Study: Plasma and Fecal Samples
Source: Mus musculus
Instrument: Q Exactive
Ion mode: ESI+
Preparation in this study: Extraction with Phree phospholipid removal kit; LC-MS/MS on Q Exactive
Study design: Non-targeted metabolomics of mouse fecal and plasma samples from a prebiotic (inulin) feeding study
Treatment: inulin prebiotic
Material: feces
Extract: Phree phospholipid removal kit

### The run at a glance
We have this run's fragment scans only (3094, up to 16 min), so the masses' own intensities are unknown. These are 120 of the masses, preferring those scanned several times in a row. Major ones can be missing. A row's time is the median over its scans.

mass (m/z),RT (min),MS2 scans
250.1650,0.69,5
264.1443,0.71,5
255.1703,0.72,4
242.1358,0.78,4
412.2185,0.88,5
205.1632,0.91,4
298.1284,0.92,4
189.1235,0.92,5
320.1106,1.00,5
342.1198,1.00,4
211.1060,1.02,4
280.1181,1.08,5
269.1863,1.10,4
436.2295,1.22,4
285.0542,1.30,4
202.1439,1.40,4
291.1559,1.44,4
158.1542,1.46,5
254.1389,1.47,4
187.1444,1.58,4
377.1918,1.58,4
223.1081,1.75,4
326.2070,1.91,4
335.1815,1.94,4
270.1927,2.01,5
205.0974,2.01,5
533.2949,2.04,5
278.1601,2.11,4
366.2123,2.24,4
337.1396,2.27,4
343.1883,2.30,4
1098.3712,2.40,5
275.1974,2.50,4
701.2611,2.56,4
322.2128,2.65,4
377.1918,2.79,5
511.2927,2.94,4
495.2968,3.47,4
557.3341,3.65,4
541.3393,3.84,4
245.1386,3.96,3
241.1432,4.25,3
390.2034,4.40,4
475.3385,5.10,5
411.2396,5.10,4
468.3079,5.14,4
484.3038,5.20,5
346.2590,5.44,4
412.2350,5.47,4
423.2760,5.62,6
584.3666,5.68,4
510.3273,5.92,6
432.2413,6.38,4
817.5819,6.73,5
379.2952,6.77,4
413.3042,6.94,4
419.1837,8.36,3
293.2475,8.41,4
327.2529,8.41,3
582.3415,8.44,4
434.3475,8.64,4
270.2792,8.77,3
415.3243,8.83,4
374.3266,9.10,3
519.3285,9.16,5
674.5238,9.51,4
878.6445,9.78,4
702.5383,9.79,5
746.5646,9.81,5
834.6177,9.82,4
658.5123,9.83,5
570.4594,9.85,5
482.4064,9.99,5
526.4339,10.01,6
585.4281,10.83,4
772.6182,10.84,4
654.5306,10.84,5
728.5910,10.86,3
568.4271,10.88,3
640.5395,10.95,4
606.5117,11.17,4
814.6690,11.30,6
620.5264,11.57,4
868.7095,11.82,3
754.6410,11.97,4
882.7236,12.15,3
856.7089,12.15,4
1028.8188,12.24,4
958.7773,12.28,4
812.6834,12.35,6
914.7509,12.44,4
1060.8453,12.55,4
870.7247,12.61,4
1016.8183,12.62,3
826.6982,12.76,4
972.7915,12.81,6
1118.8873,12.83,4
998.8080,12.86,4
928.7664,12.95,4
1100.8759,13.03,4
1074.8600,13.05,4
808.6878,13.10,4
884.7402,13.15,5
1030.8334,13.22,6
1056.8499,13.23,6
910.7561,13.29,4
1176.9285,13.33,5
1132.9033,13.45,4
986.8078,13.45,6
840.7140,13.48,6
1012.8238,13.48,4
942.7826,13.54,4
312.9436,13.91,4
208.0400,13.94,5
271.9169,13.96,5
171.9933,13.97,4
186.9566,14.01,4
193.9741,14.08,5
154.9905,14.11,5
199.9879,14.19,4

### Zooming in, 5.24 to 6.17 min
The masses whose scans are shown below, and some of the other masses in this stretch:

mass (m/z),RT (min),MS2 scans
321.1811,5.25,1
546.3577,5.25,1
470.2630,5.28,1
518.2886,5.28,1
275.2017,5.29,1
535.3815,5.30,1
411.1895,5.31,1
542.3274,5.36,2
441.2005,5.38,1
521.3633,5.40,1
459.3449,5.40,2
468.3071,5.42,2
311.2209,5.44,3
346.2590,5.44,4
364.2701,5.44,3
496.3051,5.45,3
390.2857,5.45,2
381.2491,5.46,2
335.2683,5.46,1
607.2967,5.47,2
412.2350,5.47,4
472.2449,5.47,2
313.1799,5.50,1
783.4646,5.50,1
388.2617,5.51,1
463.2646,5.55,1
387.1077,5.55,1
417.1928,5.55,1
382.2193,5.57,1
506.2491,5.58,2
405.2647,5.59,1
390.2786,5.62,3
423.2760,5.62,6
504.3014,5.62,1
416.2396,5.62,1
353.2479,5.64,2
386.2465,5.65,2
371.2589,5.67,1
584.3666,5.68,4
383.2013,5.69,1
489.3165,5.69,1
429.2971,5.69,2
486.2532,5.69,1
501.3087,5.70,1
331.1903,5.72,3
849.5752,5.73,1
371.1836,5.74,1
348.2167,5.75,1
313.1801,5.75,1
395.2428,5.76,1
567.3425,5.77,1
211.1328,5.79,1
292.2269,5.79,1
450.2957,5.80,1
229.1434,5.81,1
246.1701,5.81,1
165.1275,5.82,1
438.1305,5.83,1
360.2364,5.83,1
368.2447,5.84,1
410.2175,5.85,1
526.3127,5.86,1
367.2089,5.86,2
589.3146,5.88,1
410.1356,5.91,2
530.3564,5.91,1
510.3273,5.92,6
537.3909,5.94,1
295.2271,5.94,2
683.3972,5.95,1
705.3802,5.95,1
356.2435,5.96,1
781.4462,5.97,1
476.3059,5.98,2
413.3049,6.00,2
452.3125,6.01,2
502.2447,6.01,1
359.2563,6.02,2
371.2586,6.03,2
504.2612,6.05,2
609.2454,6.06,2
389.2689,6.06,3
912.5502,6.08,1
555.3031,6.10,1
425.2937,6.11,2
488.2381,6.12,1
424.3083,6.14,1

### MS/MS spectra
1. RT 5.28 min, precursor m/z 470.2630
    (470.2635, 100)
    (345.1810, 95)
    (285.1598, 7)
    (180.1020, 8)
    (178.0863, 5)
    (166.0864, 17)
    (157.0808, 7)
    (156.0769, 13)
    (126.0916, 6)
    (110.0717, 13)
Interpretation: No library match. Tentative formulas, best first: C24H37N3NaO5+ 0.09. By mass alone: 156.0769 C6H10N3O2+, 126.0916 C7H12NO+.

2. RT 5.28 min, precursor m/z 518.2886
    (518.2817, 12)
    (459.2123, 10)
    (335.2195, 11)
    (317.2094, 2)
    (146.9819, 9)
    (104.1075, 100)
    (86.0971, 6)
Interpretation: Ion C23H46NNaO8P+, likely [M+Na]+ of C23H46NO8P; structure open.
Peak formulas, by exact mass: 86.0971 = C5H12N+ | 104.1075 = C5H14NO+ | 146.9819 = C2H5NaO4P+ | 335.2195 = C18H32NaO4+ | 459.2123 = C20H37NaO8P+ loss of C3H9N | 518.2817 = C23H46NNaO8P+ (precursor)

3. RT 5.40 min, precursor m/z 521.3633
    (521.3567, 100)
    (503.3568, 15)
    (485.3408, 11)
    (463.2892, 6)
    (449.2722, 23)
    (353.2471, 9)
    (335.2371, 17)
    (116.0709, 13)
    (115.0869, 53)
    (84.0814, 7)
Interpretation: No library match. No formula scored well. By mass alone: 116.0709 C5H10NO2+, 115.0869 C5H11N2O+, 84.0814 C5H10N+.

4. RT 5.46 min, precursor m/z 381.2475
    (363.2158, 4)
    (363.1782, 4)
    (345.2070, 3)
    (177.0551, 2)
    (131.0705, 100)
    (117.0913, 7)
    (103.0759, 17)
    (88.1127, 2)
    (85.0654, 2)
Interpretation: Best ion formula, uncertain: C18H37O8+.
Possible structures for C18H36O8 [M+H]+ (probability): CC(O)COC(C)COC(C)COC(C)COC(C)COC(C)C(=O)O (in silico), p=13% | something else, p=87%
Peak formulas, by exact mass: 103.0759 = C5H11O2+ | 117.0913 = C6H13O2+ | 131.0705 = C6H11O3+

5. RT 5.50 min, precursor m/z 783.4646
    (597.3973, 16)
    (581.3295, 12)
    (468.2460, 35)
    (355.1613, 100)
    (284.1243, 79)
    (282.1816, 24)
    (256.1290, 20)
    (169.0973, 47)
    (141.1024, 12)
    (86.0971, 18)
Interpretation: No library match. No formula scored well. By mass alone: 141.1024 C7H13N2O+, 86.0971 C5H12N+. Possible markers: 86.0971 (leucine or isoleucine immonium).

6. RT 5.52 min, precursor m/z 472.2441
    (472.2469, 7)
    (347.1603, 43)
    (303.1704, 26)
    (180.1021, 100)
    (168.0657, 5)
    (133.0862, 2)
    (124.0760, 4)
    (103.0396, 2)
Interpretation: Best ion formula, uncertain: C25H34N3O6+. Another ion of the same compound would help confirm this.
Peak formulas, by exact mass: 168.0657 = C8H10NO3+ | 180.1021 = C10H14NO2+ | 303.1704 = C17H23N2O3+ | 347.1603 = C18H23N2O5+ | 472.2469 = C25H34N3O6+ (precursor)

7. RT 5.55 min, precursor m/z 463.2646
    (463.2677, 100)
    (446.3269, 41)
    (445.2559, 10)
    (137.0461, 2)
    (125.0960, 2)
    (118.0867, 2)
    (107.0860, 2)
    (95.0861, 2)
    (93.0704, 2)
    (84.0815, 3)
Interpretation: Best ion formula, uncertain: C21H39N2O9+. Another ion of the same compound would help confirm this.

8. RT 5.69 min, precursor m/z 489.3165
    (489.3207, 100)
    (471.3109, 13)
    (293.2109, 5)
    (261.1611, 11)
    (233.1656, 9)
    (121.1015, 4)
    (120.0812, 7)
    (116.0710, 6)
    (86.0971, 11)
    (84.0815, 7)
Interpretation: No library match. No formula scored well. By mass alone: 121.1015 C9H13+, 120.0812 C8H10N+, 116.0710 C5H10NO2+, 86.0971 C5H12N+, 84.0815 C5H10N+. Possible markers: 120.0812 (phenylalanine immonium), 86.0971 (leucine or isoleucine immonium), 84.0815 (lysine or pipecolate immonium).

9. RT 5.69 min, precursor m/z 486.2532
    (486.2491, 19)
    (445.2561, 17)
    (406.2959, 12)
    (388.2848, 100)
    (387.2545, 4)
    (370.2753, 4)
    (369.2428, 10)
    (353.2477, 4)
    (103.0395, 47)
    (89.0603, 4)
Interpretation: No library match. No formula scored well. Losses from the precursor: SO3 to 406.2959. By mass alone: 103.0395 C4H7O3+.

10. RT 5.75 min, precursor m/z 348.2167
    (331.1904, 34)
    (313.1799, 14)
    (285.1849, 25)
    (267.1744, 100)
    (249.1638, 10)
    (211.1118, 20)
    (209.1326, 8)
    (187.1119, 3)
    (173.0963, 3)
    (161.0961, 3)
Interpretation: Ion C20H30NO4+, likely [M+NH4]+ of C20H26O4; structure open.
Possible structures for C20H26O4 [M+NH4]+ (probability): C=C(CO)c1ccc2c(c1)C(O)CC1C(C)(C(=O)O)CCCC21C, p=7% | 15-Hydroxy-7-oxodehydroabietic acid, CC(C)(O)c1ccc2c(c1)C(=O)CC1C(C)(C(=O)O)CCCC21C, p=3% | something else, p=90%
Peak formulas, by exact mass: 249.1638 = C19H21+ | 267.1744 = C19H23O+ | 285.1849 = C19H25O2+ loss of CH5NO2 | 313.1799 = C20H25O3+ loss of H2O + NH3 | 331.1904 = C20H27O4+ loss of NH3

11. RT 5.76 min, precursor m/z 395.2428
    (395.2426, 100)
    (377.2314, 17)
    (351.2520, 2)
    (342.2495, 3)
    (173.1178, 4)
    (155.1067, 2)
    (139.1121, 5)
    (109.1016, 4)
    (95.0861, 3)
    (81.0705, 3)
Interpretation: The ion is best explained as C22H35O6+.
Peak formulas, by exact mass: 81.0705 = C6H9+ | 95.0861 = C7H11+ | 109.1016 = C8H13+ | 139.1121 = C9H15O+ | 155.1067 = C9H15O2+ | 173.1178 = C9H17O3+ | 351.2520 = C21H35O4+ loss of CO2 | 377.2314 = C22H33O5+ loss of H2O | 395.2426 = C22H35O6+ (precursor)

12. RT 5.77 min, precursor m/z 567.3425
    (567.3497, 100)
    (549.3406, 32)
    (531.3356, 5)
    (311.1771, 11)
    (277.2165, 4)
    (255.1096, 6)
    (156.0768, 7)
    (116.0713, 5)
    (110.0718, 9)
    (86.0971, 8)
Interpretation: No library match. No formula scored well. By mass alone: 156.0768 C6H10N3O2+, 116.0713 C5H10NO2+, 86.0971 C5H12N+. Possible markers: 86.0971 (leucine or isoleucine immonium).

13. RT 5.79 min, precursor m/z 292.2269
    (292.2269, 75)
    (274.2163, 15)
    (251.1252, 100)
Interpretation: Best ion formula, uncertain: C18H30NO2+. Much of the strong signal is not assigned to this ion.

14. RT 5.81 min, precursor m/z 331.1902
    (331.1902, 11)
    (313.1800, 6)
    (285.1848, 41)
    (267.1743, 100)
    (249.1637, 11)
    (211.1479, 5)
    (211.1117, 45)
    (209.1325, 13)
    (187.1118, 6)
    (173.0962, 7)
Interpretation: Comes out with scan 10, and together they fit one molecule, C20H26O4, as [M+NH4]+ there and [M+H]+ here. That would make the ion C20H27O4+.
Peak formulas, by exact mass: 173.0962 = C12H13O+ | 187.1118 = C13H15O+ | 209.1325 = C16H17+ | 211.1117 = C15H15O+ | 211.1479 = C16H19+ | 249.1637 = C19H21+ | 267.1743 = C19H23O+ loss of CH2O2 + H2O | 285.1848 = C19H25O2+ loss of CH2O2 | 313.1800 = C20H25O3+ loss of H2O | 331.1902 = C20H27O4+ (precursor)

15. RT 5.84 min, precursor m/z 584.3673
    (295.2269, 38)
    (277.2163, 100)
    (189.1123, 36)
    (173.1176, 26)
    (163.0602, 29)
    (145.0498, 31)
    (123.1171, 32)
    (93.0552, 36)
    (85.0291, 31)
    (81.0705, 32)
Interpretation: Ion C27H54NO12+, likely [M+NH4]+ of C27H50O12; structure open.
Peak formulas, by exact mass: 81.0705 = C6H9+ | 85.0291 = C4H5O2+ | 93.0552 = C3H9O3+ | 123.1171 = C9H15+ | 145.0498 = C6H9O4+ | 163.0602 = C6H11O5+ | 173.1176 = C9H17O3+ | 189.1123 = C9H17O4+ | 277.2163 = C18H29O2+ | 295.2269 = C18H31O3+

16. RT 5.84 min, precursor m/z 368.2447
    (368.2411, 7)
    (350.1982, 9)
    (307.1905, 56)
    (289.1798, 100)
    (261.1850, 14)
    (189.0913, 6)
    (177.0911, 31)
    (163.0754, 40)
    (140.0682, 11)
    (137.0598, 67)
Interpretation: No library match. Tentative formulas, best first: C20H34NO5+ 0.82. If C20H34NO5+: assigned ions: 307.1905 C18H27O4+, 289.1798 C18H25O3+, 261.1850 C17H25O2+, 189.0913 C12H13O2+, 177.0911 C11H13O2+, 163.0754 C10H11O2+, 137.0598 C8H9O2+.

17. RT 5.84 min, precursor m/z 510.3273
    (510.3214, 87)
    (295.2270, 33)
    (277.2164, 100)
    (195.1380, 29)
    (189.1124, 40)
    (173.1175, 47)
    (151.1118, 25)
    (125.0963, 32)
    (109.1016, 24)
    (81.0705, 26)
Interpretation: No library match. No formula scored well. By mass alone: 173.1175 C9H17O3+, 151.1118 C10H15O+, 125.0963 C8H13O+, 109.1016 C8H13+, 81.0705 C6H9+.

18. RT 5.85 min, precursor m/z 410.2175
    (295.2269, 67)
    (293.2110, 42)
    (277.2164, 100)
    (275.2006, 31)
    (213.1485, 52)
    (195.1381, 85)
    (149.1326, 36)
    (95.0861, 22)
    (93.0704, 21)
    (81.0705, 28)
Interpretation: Best formula C21H31NO7 as [M+H]+; not identified further.
Peak formulas, by exact mass: 81.0705 = C6H9+ | 93.0704 = C7H9+ | 95.0861 = C7H11+ | 149.1326 = C11H17+ | 195.1381 = C12H19O2+ | 213.1485 = C12H21O3+ | 275.2006 = C18H27O2+ | 277.2164 = C18H29O2+ | 293.2110 = C18H29O3+ | 295.2269 = C18H31O3+

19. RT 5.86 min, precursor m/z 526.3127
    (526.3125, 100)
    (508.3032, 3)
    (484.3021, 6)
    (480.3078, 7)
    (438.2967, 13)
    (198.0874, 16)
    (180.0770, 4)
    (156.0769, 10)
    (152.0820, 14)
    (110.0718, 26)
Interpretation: Ion C26H44N3O8+, likely [M+H]+ of C26H43N3O8; structure open.
Peak formulas, by exact mass: 110.0718 = C5H8N3+ | 152.0820 = C7H10N3O+ | 156.0769 = C6H10N3O2+ | 180.0770 = C8H10N3O2+ | 198.0874 = C8H12N3O3+ | 438.2967 = C23H40N3O5+ loss of C3H4O3 | 480.3078 = C25H42N3O6+ loss of CH2O2 | 484.3021 = C24H42N3O7+ loss of C2H2O | 508.3032 = C26H42N3O7+ loss of H2O | 526.3125 = C26H44N3O8+ (precursor)

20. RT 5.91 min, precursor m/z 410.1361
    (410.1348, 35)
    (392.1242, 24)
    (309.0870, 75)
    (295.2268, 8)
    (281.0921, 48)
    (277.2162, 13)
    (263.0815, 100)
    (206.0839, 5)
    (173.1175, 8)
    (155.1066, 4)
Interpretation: Ion C21H20N3O6+, likely [M+H]+ of C21H19N3O6; structure open.
Possible structures for C21H19N3O6 [M+H]+ (probability): CC(O)C(NC(=O)c1cc2c([nH]c3ccccc32)c(-c2ccc(CO)o2)n1)C(=O)O (in silico), p=15% | something else, p=85%
Peak formulas, by exact mass: 263.0815 = C16H11N2O2+ | 281.0921 = C16H13N2O3+ | 309.0870 = C17H13N2O4+ | 392.1242 = C21H18N3O5+ loss of H2O | 410.1348 = C21H20N3O6+ (precursor)

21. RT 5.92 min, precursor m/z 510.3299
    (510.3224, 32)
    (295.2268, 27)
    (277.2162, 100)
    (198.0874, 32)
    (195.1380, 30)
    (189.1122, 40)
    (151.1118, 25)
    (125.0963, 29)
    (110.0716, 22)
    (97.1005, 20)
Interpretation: Ion C24H48NO10+, likely [M+NH4]+ of C24H44O10; structure open.
Peak formulas, by exact mass: 97.1005 = C7H13+ | 125.0963 = C8H13O+ | 151.1118 = C10H15O+ | 189.1122 = C9H17O4+ | 195.1380 = C12H19O2+ | 277.2162 = C18H29O2+ | 510.3224 = C24H48NO10+ (precursor)

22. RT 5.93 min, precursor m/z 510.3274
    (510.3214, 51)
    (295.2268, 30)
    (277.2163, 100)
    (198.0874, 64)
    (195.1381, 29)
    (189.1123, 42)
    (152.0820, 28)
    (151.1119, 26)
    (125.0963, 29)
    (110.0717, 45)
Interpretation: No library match. No formula scored well. By mass alone: 152.0820 C7H10N3O+, 151.1119 C10H15O+, 125.0963 C8H13O+.

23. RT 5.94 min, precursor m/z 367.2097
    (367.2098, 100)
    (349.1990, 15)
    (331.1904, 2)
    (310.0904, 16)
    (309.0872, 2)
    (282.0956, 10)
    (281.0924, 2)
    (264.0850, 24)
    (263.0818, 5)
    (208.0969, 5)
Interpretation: Best ion formula, uncertain: C18H32NaO6+.

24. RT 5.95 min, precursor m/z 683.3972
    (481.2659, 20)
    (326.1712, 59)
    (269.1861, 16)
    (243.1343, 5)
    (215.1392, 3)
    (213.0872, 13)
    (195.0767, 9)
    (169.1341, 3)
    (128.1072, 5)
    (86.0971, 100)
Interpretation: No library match. No formula scored well. By mass alone: 128.1072 C7H14NO+, 86.0971 C5H12N+. Possible markers: 86.0971 (leucine or isoleucine immonium).

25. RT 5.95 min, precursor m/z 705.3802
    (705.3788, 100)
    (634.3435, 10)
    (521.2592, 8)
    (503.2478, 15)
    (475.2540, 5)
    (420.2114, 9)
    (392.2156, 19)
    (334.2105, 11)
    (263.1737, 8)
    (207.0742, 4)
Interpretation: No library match. Tentative formulas, best first: C33H57N2O14+ 0.23.

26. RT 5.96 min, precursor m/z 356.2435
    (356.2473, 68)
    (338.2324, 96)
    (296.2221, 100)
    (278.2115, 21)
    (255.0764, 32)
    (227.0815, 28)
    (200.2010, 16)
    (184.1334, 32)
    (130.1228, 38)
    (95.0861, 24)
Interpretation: Ion formula C19H34NO5+; adduct and structure open.
Peak formulas, by exact mass: 95.0861 = C7H11+ | 130.1228 = C7H16NO+ | 184.1334 = C10H18NO2+ | 200.2010 = C12H26NO+ | 278.2115 = C17H28NO2+ loss of C2H6O3 | 296.2221 = C17H30NO3+ loss of C2H4O2 | 338.2324 = C19H32NO4+ loss of H2O | 356.2473 = C19H34NO5+ (precursor)

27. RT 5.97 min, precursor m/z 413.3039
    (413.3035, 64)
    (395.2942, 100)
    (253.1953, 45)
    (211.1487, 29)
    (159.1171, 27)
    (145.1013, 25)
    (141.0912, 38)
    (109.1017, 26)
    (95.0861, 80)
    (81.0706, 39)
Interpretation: Ion formula C27H41O3+; adduct and structure open.
Peak formulas, by exact mass: 81.0706 = C6H9+ | 95.0861 = C7H11+ | 109.1017 = C8H13+ | 141.0912 = C8H13O2+ | 145.1013 = C11H13+ | 159.1171 = C12H15+ | 211.1487 = C16H19+ | 253.1953 = C19H25+ | 395.2942 = C27H39O2+ loss of H2O | 413.3035 = C27H41O3+ (precursor)

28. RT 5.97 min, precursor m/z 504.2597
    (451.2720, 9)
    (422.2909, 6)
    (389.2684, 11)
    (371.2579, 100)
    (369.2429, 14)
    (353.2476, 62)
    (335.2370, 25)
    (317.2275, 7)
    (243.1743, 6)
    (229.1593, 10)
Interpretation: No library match. Tentative formulas, best first: C27H38NO8+ 0.78. If C27H38NO8+: fragment formulas: 389.2684 C24H37O4+, 371.2579 C24H35O3+, 369.2429 C24H33O3+, 353.2476 C24H33O2+, 335.2370 C24H31O+, 317.2275 C24H29+, 243.1743 C17H23O+, 229.1593 C16H21O+.

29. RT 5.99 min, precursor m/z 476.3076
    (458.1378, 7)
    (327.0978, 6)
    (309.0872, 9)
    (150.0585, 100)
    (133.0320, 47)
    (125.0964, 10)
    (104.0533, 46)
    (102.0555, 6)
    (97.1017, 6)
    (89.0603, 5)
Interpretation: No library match. No formula scored well. By mass alone: 125.0964 C8H13O+, 102.0555 C4H8NO2+, 97.1017 C7H13+, 89.0603 C4H9O2+.

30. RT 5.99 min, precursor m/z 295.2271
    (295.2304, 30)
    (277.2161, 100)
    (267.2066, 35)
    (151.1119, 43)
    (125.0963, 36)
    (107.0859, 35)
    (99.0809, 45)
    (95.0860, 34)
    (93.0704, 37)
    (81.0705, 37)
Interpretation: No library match. No formula scored well. Losses from the precursor: H2O to 277.2161. By mass alone: 151.1119 C10H15O+, 125.0963 C8H13O+, 107.0859 C8H11+, 99.0809 C6H11O+, 95.0860 C7H11+, 93.0704 C7H9+, 81.0705 C6H9+.

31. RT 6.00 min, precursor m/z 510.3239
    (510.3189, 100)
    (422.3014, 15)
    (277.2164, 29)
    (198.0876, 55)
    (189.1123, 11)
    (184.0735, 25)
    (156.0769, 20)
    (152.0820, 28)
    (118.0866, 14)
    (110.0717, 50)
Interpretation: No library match. No formula scored well. By mass alone: 156.0769 C6H10N3O2+, 152.0820 C7H10N3O+, 118.0866 C5H12NO2+.

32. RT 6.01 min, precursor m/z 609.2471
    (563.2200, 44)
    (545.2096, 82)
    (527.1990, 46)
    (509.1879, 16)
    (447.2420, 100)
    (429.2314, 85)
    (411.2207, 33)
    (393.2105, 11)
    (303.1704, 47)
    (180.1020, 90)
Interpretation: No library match. No formula scored well.

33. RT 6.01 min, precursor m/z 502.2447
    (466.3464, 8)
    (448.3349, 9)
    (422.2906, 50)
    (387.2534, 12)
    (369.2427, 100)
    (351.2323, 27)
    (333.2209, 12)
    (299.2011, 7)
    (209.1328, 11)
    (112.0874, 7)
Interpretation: Ion formula C24H40NO8S+; adduct and structure open.

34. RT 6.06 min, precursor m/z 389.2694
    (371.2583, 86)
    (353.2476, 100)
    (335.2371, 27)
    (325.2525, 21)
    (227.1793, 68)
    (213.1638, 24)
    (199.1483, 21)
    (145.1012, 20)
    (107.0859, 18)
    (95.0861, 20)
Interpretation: Ion formula C24H37O4+; adduct and structure open. A better scan would help confirm this.
Peak formulas, by exact mass: 95.0861 = C7H11+ | 107.0859 = C8H11+ | 145.1012 = C11H13+ | 199.1483 = C15H19+ | 213.1638 = C16H21+ | 227.1793 = C17H23+ | 325.2525 = C23H33O+ loss of CH2O2 + H2O | 335.2371 = C24H31O+ loss of 3 H2O | 353.2476 = C24H33O2+ loss of 2 H2O | 371.2583 = C24H35O3+ loss of H2O

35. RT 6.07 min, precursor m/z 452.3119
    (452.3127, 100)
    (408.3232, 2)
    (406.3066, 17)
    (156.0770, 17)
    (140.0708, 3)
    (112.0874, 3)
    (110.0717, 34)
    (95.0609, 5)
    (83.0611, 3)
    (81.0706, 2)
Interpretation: Level 3: related to FA 14:1 amide of histidine, with +C4H8O2 (+88.0524 Da). Formula C24H41N3O5, [M+H]+. The scaffold is a hypothesis.
Peak formulas, by exact mass: 83.0611 = C4H7N2+ | 95.0609 = C5H7N2+ | 110.0717 = C5H8N3+ | 156.0770 = C6H10N3O2+ | 406.3066 = C23H40N3O3+ loss of CH2O2 | 452.3127 = C24H42N3O5+ (precursor)

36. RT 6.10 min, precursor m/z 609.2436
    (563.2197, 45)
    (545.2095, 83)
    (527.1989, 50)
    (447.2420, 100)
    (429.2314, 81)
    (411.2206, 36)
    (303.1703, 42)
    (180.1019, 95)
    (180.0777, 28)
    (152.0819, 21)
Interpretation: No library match. No formula scored well. By mass alone: 152.0819 C7H10N3O+.

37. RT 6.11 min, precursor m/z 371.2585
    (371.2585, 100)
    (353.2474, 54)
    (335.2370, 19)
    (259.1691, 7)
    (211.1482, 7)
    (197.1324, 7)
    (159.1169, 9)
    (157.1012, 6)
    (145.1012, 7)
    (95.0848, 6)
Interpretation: Ion formula C24H35O3+; adduct and structure open. May be an in-source fragment.
Peak formulas, by exact mass: 95.0848 = C7H11+ | 145.1012 = C11H13+ | 157.1012 = C12H13+ | 159.1169 = C12H15+ | 197.1324 = C15H17+ | 211.1482 = C16H19+ | 259.1691 = C17H23O2+ | 335.2370 = C24H31O+ loss of 2 H2O | 353.2474 = C24H33O2+ loss of H2O | 371.2585 = C24H35O3+ (precursor)

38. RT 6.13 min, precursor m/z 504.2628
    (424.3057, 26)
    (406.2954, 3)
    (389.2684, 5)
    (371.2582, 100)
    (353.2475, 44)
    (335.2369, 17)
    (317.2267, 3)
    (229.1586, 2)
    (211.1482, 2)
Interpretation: Best ion formula, uncertain: C24H42NO8S+.

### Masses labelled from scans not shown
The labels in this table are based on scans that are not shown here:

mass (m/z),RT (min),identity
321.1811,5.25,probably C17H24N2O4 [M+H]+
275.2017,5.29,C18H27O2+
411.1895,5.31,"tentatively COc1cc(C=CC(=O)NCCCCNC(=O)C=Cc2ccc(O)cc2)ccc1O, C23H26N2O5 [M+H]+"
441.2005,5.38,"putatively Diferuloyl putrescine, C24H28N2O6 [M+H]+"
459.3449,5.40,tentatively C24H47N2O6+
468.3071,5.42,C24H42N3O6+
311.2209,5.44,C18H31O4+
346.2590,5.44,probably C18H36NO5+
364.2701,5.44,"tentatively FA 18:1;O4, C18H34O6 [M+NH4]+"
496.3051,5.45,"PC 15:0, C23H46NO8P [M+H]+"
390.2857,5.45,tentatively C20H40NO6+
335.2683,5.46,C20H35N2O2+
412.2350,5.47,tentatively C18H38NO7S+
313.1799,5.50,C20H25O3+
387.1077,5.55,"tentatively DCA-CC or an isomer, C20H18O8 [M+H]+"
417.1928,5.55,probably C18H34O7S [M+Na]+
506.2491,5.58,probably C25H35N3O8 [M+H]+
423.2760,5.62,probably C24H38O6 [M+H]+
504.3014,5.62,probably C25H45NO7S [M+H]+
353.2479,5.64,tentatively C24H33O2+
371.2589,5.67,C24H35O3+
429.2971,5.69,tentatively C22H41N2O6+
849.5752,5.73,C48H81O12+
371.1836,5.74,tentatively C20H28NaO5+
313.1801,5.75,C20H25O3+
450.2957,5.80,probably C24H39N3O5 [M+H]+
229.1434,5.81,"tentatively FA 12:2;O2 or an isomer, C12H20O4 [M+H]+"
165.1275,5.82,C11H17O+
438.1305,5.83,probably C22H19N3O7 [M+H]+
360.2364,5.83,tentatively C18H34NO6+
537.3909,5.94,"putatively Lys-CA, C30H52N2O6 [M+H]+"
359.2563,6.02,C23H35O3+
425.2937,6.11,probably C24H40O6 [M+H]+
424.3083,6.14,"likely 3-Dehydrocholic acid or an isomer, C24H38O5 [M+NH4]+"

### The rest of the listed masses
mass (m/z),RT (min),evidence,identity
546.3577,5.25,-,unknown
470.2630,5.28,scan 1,unknown
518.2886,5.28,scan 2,probably C23H46NO8P [M+Na]+
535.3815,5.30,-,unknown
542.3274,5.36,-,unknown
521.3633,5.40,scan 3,unknown
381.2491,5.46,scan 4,tentatively C18H37O8+
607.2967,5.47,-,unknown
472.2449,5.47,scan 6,tentatively C25H34N3O6+
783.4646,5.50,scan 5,unknown
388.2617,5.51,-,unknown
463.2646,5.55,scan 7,tentatively C21H39N2O9+
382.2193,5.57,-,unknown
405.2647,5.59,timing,probably [M+H-H2O]+ of the molecule that gives 423.2760 (C24H38O6)
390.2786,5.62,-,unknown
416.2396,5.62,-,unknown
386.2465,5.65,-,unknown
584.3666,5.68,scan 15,probably C27H50O12 [M+NH4]+
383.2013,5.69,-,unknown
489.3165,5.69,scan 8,unknown
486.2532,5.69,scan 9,unknown
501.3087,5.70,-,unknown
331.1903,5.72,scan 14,C20H27O4+
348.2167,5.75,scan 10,probably C20H26O4 [M+NH4]+
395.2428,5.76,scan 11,C22H35O6+
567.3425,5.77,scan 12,unknown
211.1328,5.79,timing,probably [M+H-H2O]+ of the molecule that gives 229.1434 (tentatively FA 12:2;O2 or an isomer)
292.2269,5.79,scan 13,tentatively C18H30NO2+ (the spectrum may be mixed)
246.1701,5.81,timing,probably [M+NH4]+ of the molecule that gives 229.1434 (tentatively FA 12:2;O2 or an isomer)
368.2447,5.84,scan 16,unknown
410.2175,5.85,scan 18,probably C21H31NO7 [M+H]+
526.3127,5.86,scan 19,probably C26H43N3O8 [M+H]+
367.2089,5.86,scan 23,tentatively C18H32NaO6+
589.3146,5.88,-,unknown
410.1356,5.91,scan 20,probably C21H19N3O6 [M+H]+
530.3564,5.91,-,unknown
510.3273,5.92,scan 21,probably C24H44O10 [M+NH4]+
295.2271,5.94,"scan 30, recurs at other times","unknown (perhaps background, or a peak's tail)"
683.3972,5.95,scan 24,unknown
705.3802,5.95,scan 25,unknown
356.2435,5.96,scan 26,C19H34NO5+
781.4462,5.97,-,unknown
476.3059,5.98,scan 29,unknown
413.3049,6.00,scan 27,C27H41O3+
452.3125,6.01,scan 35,probably C24H41N3O5 [M+H]+
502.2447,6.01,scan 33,probably C24H40NO8S+
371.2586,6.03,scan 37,C24H35O3+
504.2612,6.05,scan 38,tentatively C24H42NO8S+
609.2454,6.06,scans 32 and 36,unknown
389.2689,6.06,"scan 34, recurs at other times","probably C24H37O4+ (perhaps background, or a peak's tail)"
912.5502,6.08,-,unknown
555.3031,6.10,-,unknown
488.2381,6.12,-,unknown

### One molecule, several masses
- At 5.62 min, 2 masses probably come from one molecule, C24H38O6: 423.2760 [M+H]+ and 405.2647 [M+H-H2O]+.
- At 5.81 min, 3 masses probably come from one molecule, tentatively FA 12:2;O2 or an isomer (C12H20O4): 229.1434 [M+H]+, 246.1701 [M+NH4]+ and 211.1328 [M+H-H2O]+.